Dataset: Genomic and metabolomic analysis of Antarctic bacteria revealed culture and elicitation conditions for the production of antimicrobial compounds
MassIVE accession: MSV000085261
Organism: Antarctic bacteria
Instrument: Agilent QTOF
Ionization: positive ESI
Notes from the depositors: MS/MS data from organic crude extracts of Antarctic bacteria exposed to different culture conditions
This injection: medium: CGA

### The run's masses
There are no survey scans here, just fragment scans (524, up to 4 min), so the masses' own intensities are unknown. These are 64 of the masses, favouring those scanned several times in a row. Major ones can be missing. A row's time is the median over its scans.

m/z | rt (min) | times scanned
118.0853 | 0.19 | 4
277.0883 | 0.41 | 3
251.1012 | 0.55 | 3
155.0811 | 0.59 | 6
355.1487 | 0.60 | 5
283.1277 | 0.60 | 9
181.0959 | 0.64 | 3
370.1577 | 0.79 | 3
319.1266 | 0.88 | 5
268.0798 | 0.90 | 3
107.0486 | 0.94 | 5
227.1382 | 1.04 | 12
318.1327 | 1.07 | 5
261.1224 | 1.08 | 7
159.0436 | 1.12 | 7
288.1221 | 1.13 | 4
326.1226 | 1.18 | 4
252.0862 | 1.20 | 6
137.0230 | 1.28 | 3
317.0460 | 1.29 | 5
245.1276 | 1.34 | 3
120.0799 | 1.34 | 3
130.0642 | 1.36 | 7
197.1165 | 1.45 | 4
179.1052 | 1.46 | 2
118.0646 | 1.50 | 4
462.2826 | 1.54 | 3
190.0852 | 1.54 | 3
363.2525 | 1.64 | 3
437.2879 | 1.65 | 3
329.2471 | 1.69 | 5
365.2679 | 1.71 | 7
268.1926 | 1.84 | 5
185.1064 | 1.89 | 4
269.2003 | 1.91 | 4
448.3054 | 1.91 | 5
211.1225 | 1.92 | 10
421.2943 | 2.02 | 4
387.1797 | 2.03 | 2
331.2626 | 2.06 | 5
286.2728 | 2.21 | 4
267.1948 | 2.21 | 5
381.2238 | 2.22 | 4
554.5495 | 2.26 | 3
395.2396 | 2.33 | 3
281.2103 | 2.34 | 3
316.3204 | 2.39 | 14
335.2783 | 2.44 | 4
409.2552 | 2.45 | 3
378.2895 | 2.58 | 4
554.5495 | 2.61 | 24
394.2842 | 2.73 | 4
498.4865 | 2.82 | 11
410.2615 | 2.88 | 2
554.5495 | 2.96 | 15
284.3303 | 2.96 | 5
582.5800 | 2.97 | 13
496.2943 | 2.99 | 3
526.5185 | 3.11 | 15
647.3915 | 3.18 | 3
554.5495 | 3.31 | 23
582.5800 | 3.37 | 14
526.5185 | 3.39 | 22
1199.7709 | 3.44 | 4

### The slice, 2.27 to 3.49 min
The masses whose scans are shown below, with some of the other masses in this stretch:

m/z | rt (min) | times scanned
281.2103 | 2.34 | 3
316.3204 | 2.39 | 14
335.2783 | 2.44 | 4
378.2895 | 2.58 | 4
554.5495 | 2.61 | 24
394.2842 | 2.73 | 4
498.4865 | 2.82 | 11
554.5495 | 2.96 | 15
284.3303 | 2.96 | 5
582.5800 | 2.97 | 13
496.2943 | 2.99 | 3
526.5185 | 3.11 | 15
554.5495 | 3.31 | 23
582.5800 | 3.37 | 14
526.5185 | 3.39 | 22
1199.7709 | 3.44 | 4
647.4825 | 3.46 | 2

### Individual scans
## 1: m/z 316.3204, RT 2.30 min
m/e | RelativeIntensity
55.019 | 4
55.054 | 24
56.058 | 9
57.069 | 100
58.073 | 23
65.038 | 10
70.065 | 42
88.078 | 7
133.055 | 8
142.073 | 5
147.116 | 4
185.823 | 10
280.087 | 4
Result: The ion is C19H42NO2+.
Fragment ions: 55.054 C4H7+; 57.069 C4H9+; 65.038 C5H5+

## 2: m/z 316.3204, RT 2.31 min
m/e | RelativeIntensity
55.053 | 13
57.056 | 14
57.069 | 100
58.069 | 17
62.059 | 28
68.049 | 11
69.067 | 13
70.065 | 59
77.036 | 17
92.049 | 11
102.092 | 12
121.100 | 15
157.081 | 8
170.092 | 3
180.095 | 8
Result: The ion is C19H42NO2+.
Fragment ions: 55.053 C4H7+; 57.069 C4H9+; 121.100 C9H13+

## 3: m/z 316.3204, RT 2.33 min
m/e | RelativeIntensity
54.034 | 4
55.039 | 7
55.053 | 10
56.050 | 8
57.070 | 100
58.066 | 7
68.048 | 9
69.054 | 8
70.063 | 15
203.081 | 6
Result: The ion is C19H42NO2+. Class: Organonitrogen compounds.
Fragment ions: 55.053 C4H7+; 56.050 C3H6N+; 57.070 C4H9+; 58.066 C3H8N+; 68.048 C4H6N+

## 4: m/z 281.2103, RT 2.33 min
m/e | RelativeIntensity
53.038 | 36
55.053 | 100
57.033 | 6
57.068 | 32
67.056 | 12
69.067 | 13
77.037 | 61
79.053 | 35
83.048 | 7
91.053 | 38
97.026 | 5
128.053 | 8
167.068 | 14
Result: The ion is C17H29O3+.
Fragment ions: 53.038 C4H5+; 55.053 C4H7+; 57.033 C3H5O+; 67.056 C5H7+; 77.037 C6H5+; 79.053 C6H7+; 83.048 C5H7O+; 91.053 C7H7+

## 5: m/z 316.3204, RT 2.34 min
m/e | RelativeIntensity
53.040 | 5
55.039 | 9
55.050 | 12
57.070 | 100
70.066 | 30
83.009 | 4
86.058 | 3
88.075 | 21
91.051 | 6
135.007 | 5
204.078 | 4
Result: The ion is C19H42NO2+.
Fragment ions: 53.040 C4H5+; 57.070 C4H9+

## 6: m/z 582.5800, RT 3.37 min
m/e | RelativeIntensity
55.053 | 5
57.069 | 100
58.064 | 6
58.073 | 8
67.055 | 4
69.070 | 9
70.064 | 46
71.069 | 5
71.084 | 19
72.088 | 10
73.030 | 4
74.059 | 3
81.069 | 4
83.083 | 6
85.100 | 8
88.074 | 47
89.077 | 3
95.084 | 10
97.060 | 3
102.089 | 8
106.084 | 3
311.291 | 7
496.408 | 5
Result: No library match. Candidate ion formulas, none certain: C37H76NO3+ 0.78. If right, neutral C37H75NO3, [M+H]+. Assuming C37H76NO3+: peaks explained: 311.291 C20H39O2+, 102.089 C5H12NO+, 95.084 C7H11+, 88.074 C4H10NO+, 85.100 C6H13+, 71.084 C5H11+, 70.064 C4H8N+, 69.070 C5H9+, 67.055 C5H7+, 58.064 C3H8N+, 57.069 C4H9+, 55.053 C4H7+.

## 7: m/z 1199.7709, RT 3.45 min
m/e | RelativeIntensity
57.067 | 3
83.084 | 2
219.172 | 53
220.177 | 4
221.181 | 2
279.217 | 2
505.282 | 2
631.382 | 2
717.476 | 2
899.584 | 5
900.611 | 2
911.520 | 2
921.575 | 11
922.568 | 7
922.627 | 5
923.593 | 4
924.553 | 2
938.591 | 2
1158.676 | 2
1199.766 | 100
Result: [M+Na]+ of C73H108O12, probably Antioxidant 1010, CC(C)(C)c1cc(CCC(=O)OCC(COC(=O)CCc2cc(C(C)(C)C)c(O)c(C(C)(C)C)c2)(COC(=O)CCc2cc(C(C)(C)C)c(O)c(C(C)(C)C)c2)COC(=O)CCc2cc(C(C)(C)C)c(O)c(C(C)(C)C)c2)cc(C(C)(C)C)c1O. Class: Carboxylic acids and derivatives.
Ranked candidates for C73H108O12 [M+Na]+: 86% Antioxidant 1010, CC(C)(C)c1cc(CCC(=O)OCC(COC(=O)CCc2cc(C(C)(C)C)c(O)c(C(C)(C)C)c2)(COC(=O)CCc2cc(C(C)(C)C)c(O)c(C(C)(C)C)c2)COC(=O)CCc2cc(C(C)(C)C)c(O)c(C(C)(C)C)c2)cc(C(C)(C)C)c1O; 14% not listed
Fragment ions: 279.217 C14H31O5+; 1199.766 C73H108NaO12+ precursor

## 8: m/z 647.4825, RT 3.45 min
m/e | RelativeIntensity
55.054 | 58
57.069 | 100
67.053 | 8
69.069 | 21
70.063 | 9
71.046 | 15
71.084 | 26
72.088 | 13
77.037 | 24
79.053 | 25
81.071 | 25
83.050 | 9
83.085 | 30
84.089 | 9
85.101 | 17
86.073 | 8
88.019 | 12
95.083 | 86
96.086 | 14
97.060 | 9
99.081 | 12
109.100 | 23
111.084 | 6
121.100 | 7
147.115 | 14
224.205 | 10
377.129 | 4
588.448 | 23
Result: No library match. No formula scored well. By mass alone: 85.101 C6H13+, 83.085 C6H11+, 83.050 C5H7O+, 81.071 C6H9+, 71.084 C5H11+, 69.069 C5H9+, 57.069 C4H9+, 55.054 C4H7+.

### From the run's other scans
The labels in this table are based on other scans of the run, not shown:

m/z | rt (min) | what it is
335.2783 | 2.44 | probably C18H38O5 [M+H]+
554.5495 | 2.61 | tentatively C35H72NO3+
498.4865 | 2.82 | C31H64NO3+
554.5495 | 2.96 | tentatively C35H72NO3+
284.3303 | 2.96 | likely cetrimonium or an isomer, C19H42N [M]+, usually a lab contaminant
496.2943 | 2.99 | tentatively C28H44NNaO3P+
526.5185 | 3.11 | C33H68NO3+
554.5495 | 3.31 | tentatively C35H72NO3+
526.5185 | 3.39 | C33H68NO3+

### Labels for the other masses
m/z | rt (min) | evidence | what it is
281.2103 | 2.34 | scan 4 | C17H29O3+
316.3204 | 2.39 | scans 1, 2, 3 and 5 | C19H42NO2+
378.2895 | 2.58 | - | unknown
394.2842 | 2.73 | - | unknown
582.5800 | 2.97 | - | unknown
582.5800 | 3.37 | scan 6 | unknown
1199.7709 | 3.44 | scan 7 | likely Antioxidant 1010, C73H108O12 [M+Na]+, usually a lab contaminant
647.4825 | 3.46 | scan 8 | unknown